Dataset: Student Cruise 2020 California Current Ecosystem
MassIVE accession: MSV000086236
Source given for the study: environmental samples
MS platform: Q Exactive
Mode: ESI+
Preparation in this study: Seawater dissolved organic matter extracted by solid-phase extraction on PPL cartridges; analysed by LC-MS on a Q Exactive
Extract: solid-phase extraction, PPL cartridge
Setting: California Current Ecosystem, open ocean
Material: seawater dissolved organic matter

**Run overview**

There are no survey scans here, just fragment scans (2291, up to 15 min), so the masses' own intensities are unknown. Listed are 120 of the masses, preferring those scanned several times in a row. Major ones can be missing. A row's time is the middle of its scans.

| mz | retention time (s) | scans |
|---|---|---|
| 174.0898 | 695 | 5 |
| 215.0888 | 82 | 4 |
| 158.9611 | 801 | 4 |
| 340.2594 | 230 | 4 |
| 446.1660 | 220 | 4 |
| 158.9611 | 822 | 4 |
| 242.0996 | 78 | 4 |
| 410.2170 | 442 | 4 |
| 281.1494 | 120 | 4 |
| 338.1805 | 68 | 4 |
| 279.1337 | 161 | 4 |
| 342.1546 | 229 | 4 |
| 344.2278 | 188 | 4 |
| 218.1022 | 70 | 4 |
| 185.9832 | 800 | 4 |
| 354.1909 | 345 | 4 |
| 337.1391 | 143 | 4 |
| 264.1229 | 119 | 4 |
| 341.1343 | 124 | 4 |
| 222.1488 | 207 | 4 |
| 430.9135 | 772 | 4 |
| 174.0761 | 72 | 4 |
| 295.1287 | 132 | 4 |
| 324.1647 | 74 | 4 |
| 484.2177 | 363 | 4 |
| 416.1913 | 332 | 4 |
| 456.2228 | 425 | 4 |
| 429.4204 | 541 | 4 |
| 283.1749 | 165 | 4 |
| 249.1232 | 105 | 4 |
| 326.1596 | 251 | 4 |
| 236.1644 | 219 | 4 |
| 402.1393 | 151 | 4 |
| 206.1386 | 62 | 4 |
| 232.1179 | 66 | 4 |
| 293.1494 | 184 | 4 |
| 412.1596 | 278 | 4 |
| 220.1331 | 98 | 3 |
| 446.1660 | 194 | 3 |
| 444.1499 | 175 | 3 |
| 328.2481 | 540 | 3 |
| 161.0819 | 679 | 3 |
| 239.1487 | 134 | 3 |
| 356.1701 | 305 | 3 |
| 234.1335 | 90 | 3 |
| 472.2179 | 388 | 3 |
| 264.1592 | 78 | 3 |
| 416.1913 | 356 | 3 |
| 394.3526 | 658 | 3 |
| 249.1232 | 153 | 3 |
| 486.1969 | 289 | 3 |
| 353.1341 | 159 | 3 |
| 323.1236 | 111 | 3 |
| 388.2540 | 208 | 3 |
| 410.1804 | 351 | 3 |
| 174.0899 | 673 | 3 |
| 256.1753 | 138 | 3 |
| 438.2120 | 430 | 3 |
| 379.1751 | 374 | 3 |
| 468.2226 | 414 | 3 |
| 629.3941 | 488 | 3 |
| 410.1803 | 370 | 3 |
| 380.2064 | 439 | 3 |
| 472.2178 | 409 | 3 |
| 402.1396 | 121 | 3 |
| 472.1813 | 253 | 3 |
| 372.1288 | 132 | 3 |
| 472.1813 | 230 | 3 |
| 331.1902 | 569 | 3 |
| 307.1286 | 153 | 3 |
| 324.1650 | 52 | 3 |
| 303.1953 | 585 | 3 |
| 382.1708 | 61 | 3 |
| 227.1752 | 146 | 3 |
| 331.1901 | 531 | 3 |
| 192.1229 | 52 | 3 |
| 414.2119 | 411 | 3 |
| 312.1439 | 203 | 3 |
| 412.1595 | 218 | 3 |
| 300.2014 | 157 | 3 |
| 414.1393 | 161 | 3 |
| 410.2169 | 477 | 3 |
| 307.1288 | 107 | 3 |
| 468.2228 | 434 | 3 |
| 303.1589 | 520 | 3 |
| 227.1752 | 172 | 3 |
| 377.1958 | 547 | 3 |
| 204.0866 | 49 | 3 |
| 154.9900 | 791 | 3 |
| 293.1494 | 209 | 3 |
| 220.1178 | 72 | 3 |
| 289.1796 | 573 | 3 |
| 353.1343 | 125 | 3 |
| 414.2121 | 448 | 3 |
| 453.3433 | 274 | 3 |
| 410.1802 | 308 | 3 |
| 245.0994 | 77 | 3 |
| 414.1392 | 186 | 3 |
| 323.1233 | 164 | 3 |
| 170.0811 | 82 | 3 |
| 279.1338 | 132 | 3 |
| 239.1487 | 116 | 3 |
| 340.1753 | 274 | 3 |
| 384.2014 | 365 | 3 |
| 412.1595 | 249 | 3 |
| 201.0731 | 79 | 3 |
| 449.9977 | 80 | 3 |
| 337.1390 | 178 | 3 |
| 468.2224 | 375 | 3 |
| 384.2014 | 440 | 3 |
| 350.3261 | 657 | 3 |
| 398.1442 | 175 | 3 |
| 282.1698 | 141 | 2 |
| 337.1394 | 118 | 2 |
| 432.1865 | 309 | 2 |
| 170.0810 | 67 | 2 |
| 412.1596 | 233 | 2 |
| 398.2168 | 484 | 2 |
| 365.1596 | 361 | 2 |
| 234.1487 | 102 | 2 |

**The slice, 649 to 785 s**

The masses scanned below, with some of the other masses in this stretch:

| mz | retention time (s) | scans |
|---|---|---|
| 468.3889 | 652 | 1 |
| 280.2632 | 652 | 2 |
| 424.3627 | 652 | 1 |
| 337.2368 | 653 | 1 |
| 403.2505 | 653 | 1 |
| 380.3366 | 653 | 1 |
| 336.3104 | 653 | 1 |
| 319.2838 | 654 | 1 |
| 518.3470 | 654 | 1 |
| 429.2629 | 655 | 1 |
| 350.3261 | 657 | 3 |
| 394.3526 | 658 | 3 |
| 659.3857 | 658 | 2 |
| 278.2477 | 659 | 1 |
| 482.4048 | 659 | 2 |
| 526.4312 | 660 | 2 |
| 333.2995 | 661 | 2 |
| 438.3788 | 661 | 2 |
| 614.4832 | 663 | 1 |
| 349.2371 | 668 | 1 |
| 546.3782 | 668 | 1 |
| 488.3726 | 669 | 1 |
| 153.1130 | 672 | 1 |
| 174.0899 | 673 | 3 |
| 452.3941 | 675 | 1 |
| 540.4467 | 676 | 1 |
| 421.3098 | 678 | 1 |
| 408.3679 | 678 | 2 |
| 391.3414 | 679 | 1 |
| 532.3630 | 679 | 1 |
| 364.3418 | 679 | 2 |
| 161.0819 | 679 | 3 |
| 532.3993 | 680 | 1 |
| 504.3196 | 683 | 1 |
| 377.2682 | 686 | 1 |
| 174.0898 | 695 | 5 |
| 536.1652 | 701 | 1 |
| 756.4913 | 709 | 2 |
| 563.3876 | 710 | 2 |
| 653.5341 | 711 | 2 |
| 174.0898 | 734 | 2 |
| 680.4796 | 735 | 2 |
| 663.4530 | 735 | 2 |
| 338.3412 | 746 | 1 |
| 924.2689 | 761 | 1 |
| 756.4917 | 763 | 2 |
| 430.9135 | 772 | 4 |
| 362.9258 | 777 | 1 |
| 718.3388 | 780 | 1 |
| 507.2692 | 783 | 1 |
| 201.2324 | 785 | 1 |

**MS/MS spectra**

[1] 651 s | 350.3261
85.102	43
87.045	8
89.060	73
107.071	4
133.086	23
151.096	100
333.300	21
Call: [M+NH4]+ of C19H40O4; a weak lead is 2-[2-(2-tridecoxyethoxy)ethoxy]ethanol, CCCCCCCCCCCCCOCCOCCOCCO or something close to it. (p = 0.57).
Annotated peaks:
m/z 85.102 C6H13+
m/z 87.045 C4H7O2+
m/z 107.071 C4H11O3+
m/z 151.096 C6H15O4+
m/z 333.300 C19H41O4+

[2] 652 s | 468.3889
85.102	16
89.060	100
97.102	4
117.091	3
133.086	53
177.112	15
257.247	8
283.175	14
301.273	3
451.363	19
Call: C24H54NO7+; most likely C24H50O7 as [M+NH4]+. No structure assigned. (p = 0.82). Likely class: Organooxygen compounds.
Candidates for C24H50O7 [M+NH4]+, with the chance of each:
Hexaethylene glycol monododecyl ether, CCCCCCCCCCCCOCCOCCOCCOCCOCCOCCO: 38%
CCCCCCCCCCC(C)OCCOCCOCCOCCOCCOCCO (in silico): 5%
other: 57%
Annotated peaks:
m/z 85.102 C6H13+
m/z 97.102 C7H13+

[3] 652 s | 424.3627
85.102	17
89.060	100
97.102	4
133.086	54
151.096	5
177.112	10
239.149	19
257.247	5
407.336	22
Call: Likely Laureth-5, CCCCCCCCCCCCOCCOCCOCCOCCOCCO or a close isomer (C22H46O6, [M+NH4]+). (p = 0.82). Likely class: Organooxygen compounds.
Annotated peaks:
m/z 85.102 C6H13+
m/z 151.096 C6H15O4+

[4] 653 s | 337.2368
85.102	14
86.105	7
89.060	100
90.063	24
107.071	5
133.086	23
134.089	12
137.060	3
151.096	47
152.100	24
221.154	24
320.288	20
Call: C20H33O4+; most likely C20H32O4 as [M+H]+. No structure assigned. (p = 0.84).
Annotated peaks:
m/z 85.102 C6H13+
m/z 107.071 C4H11O3+
m/z 151.096 C6H15O4+
m/z 221.154 C14H21O2+

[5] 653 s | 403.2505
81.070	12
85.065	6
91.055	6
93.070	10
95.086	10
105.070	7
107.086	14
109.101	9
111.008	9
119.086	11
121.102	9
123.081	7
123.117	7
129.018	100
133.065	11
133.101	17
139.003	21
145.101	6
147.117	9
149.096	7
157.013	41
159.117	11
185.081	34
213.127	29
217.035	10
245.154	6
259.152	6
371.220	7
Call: By mass alone: 159.117 C12H15+, 147.117 C11H15+, 145.101 C11H13+, 133.101 C10H13+, 123.117 C9H15+, 123.081 C8H11O+, 121.102 C9H13+, 119.086 C9H11+, 111.008 C5H3O3+, 109.101 C8H13+, 107.086 C8H11+, 105.070 C8H9+, 95.086 C7H11+, 93.070 C7H9+, 91.055 C7H7+, 85.065 C5H9O+, 81.070 C6H9+. Candidate ion formulas, none certain: C21H39O5S+, score 0.13.

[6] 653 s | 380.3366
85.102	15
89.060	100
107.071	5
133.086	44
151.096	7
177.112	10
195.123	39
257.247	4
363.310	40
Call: Likely 3,6,9,12-Tetraoxatetracosan-1-ol, CCCCCCCCCCCCOCCOCCOCCOCCO or a close isomer (C20H42O5, [M+NH4]+). (p = 0.83).
Annotated peaks:
m/z 85.102 C6H13+
m/z 107.071 C4H11O3+
m/z 151.096 C6H15O4+
m/z 195.123 C8H19O5+

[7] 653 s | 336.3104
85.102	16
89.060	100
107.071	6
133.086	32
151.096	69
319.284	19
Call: Likely Triethylene Glycol Monododecyl Ether, CCCCCCCCCCCCOCCOCCOCCO or a close isomer (C18H38O4, [M+NH4]+). (p = 0.72). Likely class: Organooxygen compounds.
Annotated peaks:
m/z 85.102 C6H13+
m/z 107.071 C4H11O3+
m/z 151.096 C6H15O4+

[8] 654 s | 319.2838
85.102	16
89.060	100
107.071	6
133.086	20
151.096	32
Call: Comes out with scan 7, and together they fit one molecule, C18H38O4, as [M+NH4]+ there and [M+H]+ here. [M+H]+, C18H38O4, CCCCCCCCCCCCOCCOCCOCCO, Triethylene Glycol Monododecyl Ether [level 2] Branching and double-bond position are not determined by this spectrum.
Annotated peaks:
m/z 85.102 C6H13+
m/z 107.071 C4H11O3+
m/z 151.096 C6H15O4+

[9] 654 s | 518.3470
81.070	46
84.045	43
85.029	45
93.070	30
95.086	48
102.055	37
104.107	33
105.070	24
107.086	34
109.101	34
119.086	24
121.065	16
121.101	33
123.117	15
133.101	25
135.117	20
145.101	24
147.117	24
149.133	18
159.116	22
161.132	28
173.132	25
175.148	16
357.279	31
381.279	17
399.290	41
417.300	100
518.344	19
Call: Ion formula C30H48NO6+; adduct and structure open. (p = 0.91).
Annotated peaks:
m/z 81.070 C6H9+
m/z 84.045 C4H6NO+
m/z 85.029 C4H5O2+
m/z 93.070 C7H9+
m/z 95.086 C7H11+
m/z 102.055 C4H8NO2+
m/z 104.107 C5H14NO+
m/z 105.070 C8H9+
m/z 107.086 C8H11+
m/z 109.101 C8H13+
m/z 119.086 C9H11+
m/z 121.065 C8H9O+
m/z 121.101 C9H13+
m/z 123.117 C9H15+
m/z 133.101 C10H13+
m/z 135.117 C10H15+
m/z 145.101 C11H13+
m/z 147.117 C11H15+
m/z 149.133 C11H17+
m/z 173.132 C13H17+
m/z 175.148 C13H19+
m/z 357.279 C24H37O2+
m/z 399.290 C26H39O3+
m/z 417.300 C26H41O4+
m/z 518.344 precursor

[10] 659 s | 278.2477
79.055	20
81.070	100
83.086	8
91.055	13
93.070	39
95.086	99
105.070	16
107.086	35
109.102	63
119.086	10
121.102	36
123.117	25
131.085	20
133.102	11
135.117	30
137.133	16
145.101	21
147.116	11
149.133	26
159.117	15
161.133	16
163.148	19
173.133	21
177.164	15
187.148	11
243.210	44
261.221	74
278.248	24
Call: Ion formula C18H32NO+; adduct and structure open. (p = 0.96).
Annotated peaks:
m/z 79.055 C6H7+
m/z 81.070 C6H9+
m/z 83.086 C6H11+
m/z 91.055 C7H7+
m/z 93.070 C7H9+
m/z 95.086 C7H11+
m/z 105.070 C8H9+
m/z 107.086 C8H11+
m/z 109.102 C8H13+
m/z 119.086 C9H11+
m/z 121.102 C9H13+
m/z 123.117 C9H15+
m/z 131.085 C10H11+
m/z 133.102 C10H13+
m/z 135.117 C10H15+
m/z 137.133 C10H17+
m/z 145.101 C11H13+
m/z 149.133 C11H17+
m/z 161.133 C12H17+
m/z 163.148 C12H19+
m/z 177.164 C13H21+
m/z 278.248 precursor

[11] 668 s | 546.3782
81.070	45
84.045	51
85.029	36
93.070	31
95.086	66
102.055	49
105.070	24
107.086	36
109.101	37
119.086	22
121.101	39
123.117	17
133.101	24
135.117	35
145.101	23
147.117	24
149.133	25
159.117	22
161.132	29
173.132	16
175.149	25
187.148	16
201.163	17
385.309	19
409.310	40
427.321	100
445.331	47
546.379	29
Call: Ion formula C32H52NO6+; adduct and structure open. (p = 0.98).
Annotated peaks:
m/z 81.070 C6H9+
m/z 84.045 C4H6NO+
m/z 85.029 C4H5O2+
m/z 93.070 C7H9+
m/z 95.086 C7H11+
m/z 102.055 C4H8NO2+
m/z 105.070 C8H9+
m/z 107.086 C8H11+
m/z 109.101 C8H13+
m/z 119.086 C9H11+
m/z 121.101 C9H13+
m/z 123.117 C9H15+
m/z 133.101 C10H13+
m/z 135.117 C10H15+
m/z 145.101 C11H13+
m/z 147.117 C11H15+
m/z 149.133 C11H17+
m/z 159.117 C12H15+
m/z 161.132 C12H17+
m/z 173.132 C13H17+
m/z 175.149 C13H19+
m/z 187.148 C14H19+
m/z 427.321 C28H43O3+
m/z 445.331 C28H45O4+
m/z 546.379 precursor

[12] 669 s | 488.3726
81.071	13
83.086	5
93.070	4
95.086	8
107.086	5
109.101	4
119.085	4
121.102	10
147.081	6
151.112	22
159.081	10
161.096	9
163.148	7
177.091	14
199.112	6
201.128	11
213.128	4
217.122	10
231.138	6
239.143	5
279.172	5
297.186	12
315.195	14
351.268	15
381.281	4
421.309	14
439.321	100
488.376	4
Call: C30H50NO4+; most likely C30H46O4 as [M+NH4]+. No structure assigned. (p = 0.98).
Annotated peaks:
m/z 81.071 C6H9+
m/z 83.086 C6H11+
m/z 93.070 C7H9+
m/z 95.086 C7H11+
m/z 107.086 C8H11+
m/z 121.102 C9H13+
m/z 147.081 C10H11O+
m/z 151.112 C10H15O+
m/z 159.081 C11H11O+
m/z 161.096 C11H13O+
m/z 163.148 C12H19+
m/z 177.091 C11H13O2+
m/z 199.112 C14H15O+
m/z 201.128 C14H17O+
m/z 217.122 C14H17O2+
m/z 239.143 C17H19O+
m/z 439.321 C29H43O3+
m/z 488.376 precursor

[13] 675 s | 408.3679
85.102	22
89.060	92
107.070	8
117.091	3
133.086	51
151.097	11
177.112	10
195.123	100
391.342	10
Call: [M+NH4]+ of C22H46O5; a weak lead is 2-[2-[2-(2-tetradecoxyethoxy)ethoxy]ethoxy]ethanol, CCCCCCCCCCCCCCOCCOCCOCCOCCO or something close to it. (p = 0.68). Likely class: Organooxygen compounds.
Annotated peaks:
m/z 85.102 C6H13+
m/z 107.070 C4H11O3+
m/z 151.097 C6H15O4+
m/z 195.123 C8H19O5+
m/z 391.342 C22H47O5+

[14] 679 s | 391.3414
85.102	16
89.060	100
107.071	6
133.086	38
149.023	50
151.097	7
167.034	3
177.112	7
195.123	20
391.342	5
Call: Appears at about the same time as scan 13, and together they fit one molecule, C22H46O5, as [M+NH4]+ there and [M+H]+ here. The ion is then C22H47O5+.
Annotated peaks:
m/z 85.102 C6H13+
m/z 107.071 C4H11O3+
m/z 151.097 C6H15O4+
m/z 195.123 C8H19O5+
m/z 391.342 precursor

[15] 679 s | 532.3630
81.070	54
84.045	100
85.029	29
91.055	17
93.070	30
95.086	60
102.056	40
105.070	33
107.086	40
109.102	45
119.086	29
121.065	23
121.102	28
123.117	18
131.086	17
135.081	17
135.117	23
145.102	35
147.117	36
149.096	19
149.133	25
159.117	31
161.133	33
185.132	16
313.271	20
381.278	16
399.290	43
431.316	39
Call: Best ion formula, uncertain: C31H50NO6+. (p = 0.84).
Annotated peaks:
m/z 81.070 C6H9+
m/z 84.045 C4H6NO+
m/z 85.029 C4H5O2+
m/z 91.055 C7H7+
m/z 93.070 C7H9+
m/z 95.086 C7H11+
m/z 102.056 C4H8NO2+
m/z 105.070 C8H9+
m/z 107.086 C8H11+
m/z 109.102 C8H13+
m/z 119.086 C9H11+
m/z 121.065 C8H9O+
m/z 121.102 C9H13+
m/z 123.117 C9H15+
m/z 131.086 C10H11+
m/z 135.081 C9H11O+
m/z 135.117 C10H15+
m/z 145.102 C11H13+
m/z 147.117 C11H15+
m/z 149.096 C10H13O+
m/z 149.133 C11H17+
m/z 159.117 C12H15+
m/z 161.133 C12H17+
m/z 185.132 C14H17+
m/z 399.290 C26H39O3+
m/z 431.316 C27H43O4+

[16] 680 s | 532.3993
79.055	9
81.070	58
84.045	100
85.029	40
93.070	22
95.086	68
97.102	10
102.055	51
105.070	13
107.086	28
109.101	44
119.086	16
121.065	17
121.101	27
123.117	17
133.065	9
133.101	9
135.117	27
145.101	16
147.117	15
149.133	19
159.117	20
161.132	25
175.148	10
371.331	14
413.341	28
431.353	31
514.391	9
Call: Ion formula C32H54NO5+; adduct and structure open. (p = 1.00).
Annotated peaks:
m/z 79.055 C6H7+
m/z 81.070 C6H9+
m/z 84.045 C4H6NO+
m/z 85.029 C4H5O2+
m/z 93.070 C7H9+
m/z 95.086 C7H11+
m/z 97.102 C7H13+
m/z 102.055 C4H8NO2+
m/z 105.070 C8H9+
m/z 107.086 C8H11+
m/z 109.101 C8H13+
m/z 119.086 C9H11+
m/z 121.065 C8H9O+
m/z 121.101 C9H13+
m/z 123.117 C9H15+
m/z 133.065 C9H9O+
m/z 133.101 C10H13+
m/z 135.117 C10H15+
m/z 145.101 C11H13+
m/z 147.117 C11H15+
m/z 149.133 C11H17+
m/z 159.117 C12H15+
m/z 161.132 C12H17+
m/z 175.148 C13H19+
m/z 371.331 C26H43O+
m/z 431.353 C28H47O3+
m/z 514.391 C32H52NO4+

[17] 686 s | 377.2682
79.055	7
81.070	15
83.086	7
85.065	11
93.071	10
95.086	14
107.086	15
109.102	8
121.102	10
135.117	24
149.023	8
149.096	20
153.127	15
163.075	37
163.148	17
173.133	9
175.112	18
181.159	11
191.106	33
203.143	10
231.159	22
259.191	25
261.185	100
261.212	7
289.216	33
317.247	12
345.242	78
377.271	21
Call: C23H37O4+; most likely C23H36O4 as [M+H]+. No structure assigned. (p = 0.95).
Annotated peaks:
m/z 79.055 C6H7+
m/z 81.070 C6H9+
m/z 83.086 C6H11+
m/z 85.065 C5H9O+
m/z 93.071 C7H9+
m/z 95.086 C7H11+
m/z 107.086 C8H11+
m/z 109.102 C8H13+
m/z 121.102 C9H13+
m/z 135.117 C10H15+
m/z 149.023 C8H5O3+
m/z 149.096 C10H13O+
m/z 153.127 C10H17O+
m/z 163.075 C10H11O2+
m/z 163.148 C12H19+
m/z 173.133 C13H17+
m/z 175.112 C12H15O+
m/z 181.159 C12H21O+
m/z 191.106 C12H15O2+
m/z 203.143 C14H19O+
m/z 259.191 C14H27O4+
m/z 261.185 C17H25O2+
m/z 289.216 C19H29O2+
m/z 377.271 precursor

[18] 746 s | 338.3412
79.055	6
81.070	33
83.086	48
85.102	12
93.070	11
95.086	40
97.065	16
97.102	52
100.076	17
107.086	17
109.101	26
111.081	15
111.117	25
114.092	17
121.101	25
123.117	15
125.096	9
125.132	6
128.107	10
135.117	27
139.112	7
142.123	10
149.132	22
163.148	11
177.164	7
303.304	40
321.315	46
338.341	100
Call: C22H44NO+; most likely C22H43NO as [M+H]+. No structure assigned. (p = 0.97).
Annotated peaks:
m/z 79.055 C6H7+
m/z 81.070 C6H9+
m/z 83.086 C6H11+
m/z 85.102 C6H13+
m/z 93.070 C7H9+
m/z 95.086 C7H11+
m/z 97.065 C6H9O+
m/z 97.102 C7H13+
m/z 100.076 C5H10NO+
m/z 107.086 C8H11+
m/z 109.101 C8H13+
m/z 111.081 C7H11O+
m/z 111.117 C8H15+
m/z 114.092 C6H12NO+
m/z 121.101 C9H13+
m/z 123.117 C9H15+
m/z 125.096 C8H13O+
m/z 125.132 C9H17+
m/z 128.107 C7H14NO+
m/z 135.117 C10H15+
m/z 139.112 C9H15O+
m/z 142.123 C8H16NO+
m/z 149.132 C11H17+
m/z 163.148 C12H19+
m/z 177.164 C13H21+
m/z 321.315 C22H41O+
m/z 338.341 precursor

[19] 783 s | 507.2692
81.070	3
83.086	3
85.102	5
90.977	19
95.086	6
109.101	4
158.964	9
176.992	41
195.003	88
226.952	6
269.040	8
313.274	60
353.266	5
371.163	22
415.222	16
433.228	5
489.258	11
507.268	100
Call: [M+Na]+ of LPG 16:0, C22H45O9P. (p = 0.91).
Annotated peaks:
m/z 85.102 C6H13+
m/z 95.086 C7H11+
m/z 109.101 C8H13+
m/z 176.992 C3H7NaO5P+
m/z 195.003 C3H9NaO6P+
m/z 353.266 C19H38NaO4+
m/z 415.222 C19H37NaO6P+
m/z 507.268 precursor

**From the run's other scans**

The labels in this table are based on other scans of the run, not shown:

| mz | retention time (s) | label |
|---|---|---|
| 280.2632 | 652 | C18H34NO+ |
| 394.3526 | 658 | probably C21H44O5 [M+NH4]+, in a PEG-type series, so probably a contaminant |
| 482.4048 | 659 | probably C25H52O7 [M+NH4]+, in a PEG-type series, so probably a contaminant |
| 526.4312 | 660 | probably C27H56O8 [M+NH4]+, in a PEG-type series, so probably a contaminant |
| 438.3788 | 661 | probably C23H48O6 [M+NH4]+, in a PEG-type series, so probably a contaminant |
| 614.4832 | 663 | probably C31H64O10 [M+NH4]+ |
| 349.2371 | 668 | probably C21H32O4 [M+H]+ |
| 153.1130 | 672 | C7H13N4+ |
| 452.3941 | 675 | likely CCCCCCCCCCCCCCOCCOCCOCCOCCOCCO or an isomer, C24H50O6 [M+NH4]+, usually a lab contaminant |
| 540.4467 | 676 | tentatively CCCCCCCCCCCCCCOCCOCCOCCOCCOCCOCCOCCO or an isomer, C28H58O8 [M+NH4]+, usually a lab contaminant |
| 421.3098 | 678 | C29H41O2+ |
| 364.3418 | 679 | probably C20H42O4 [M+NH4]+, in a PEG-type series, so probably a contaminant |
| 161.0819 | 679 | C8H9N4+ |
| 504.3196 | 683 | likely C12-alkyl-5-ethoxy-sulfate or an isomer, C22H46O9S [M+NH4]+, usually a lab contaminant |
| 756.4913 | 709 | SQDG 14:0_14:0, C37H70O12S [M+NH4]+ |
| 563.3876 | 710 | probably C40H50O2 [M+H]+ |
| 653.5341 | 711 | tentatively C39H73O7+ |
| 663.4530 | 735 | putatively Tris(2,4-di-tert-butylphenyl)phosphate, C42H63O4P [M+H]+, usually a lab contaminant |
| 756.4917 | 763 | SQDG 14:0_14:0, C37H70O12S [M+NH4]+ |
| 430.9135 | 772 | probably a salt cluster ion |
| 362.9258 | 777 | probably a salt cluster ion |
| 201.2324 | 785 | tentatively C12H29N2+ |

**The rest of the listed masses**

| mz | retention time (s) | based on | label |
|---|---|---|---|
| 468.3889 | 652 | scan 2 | probably C24H50O7 [M+NH4]+, in a PEG-type series, so probably a contaminant |
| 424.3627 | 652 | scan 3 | likely Laureth-5 or an isomer, C22H46O6 [M+NH4]+, usually a lab contaminant |
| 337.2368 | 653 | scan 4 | probably C20H32O4 [M+H]+ |
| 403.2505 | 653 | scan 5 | not assigned |
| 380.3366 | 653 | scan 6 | likely 3,6,9,12-Tetraoxatetracosan-1-ol or an isomer, C20H42O5 [M+NH4]+, usually a lab contaminant |
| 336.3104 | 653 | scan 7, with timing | probably [M+NH4]+ of the molecule that gives 319.2838 (putatively Triethylene Glycol Monododecyl Ether or an isomer), usually a lab contaminant |
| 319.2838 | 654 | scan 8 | putatively Triethylene Glycol Monododecyl Ether or an isomer, C18H38O4 [M+H]+, usually a lab contaminant |
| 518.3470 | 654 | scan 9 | C30H48NO6+ |
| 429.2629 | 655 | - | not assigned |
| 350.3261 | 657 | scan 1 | tentatively 2-[2-(2-tridecoxyethoxy)ethoxy]ethanol or an isomer, C19H40O4 [M+NH4]+, usually a lab contaminant |
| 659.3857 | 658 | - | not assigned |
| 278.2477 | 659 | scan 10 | C18H32NO+ |
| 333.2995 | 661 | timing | probably [M+H]+ of the molecule that gives 350.3261 (tentatively 2-[2-(2-tridecoxyethoxy)ethoxy]ethanol or an isomer), usually a lab contaminant |
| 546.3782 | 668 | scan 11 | C32H52NO6+ |
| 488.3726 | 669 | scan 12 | probably C30H46O4 [M+NH4]+ |
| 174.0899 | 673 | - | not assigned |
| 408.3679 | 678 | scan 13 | tentatively 2-[2-[2-(2-tetradecoxyethoxy)ethoxy]ethoxy]ethanol or an isomer, C22H46O5 [M+NH4]+, usually a lab contaminant |
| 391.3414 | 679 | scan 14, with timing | probably [M+H]+ of the molecule that gives 408.3679 (C22H46O5), usually a lab contaminant |
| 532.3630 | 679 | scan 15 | tentatively C31H50NO6+ |
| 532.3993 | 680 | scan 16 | C32H54NO5+ |
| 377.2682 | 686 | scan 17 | probably C23H36O4 [M+H]+ |
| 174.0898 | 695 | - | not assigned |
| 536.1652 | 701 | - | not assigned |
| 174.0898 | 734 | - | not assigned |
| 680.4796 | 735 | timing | probably [M+NH4]+ of the molecule that gives 663.4530 (putatively Tris(2,4-di-tert-butylphenyl)phosphate), usually a lab contaminant |
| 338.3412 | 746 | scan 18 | probably C22H43NO [M+H]+ |
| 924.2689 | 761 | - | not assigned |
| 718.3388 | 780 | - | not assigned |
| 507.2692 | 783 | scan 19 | LPG 16:0, C22H45O9P [M+Na]+ |

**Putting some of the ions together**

- At 654 s, 2 masses probably come from one molecule, putatively Triethylene Glycol Monododecyl Ether or an isomer (C18H38O4), usually a lab contaminant: 319.2838 [M+H]+ and 336.3104 [M+NH4]+.
- At 657 s, 2 masses probably come from one molecule, tentatively 2-[2-(2-tridecoxyethoxy)ethoxy]ethanol or an isomer (C19H40O4), usually a lab contaminant: 350.3261 [M+NH4]+ and 333.2995 [M+H]+.
- At 678 s, 2 masses probably come from one molecule, tentatively 2-[2-[2-(2-tetradecoxyethoxy)ethoxy]ethoxy]ethanol or an isomer (C22H46O5), usually a lab contaminant: 408.3679 [M+NH4]+ and 391.3414 [M+H]+.
- At 735 s, 2 masses probably come from one molecule, putatively Tris(2,4-di-tert-butylphenyl)phosphate (C42H63O4P), usually a lab contaminant: 663.4530 [M+H]+ and 680.4796 [M+NH4]+.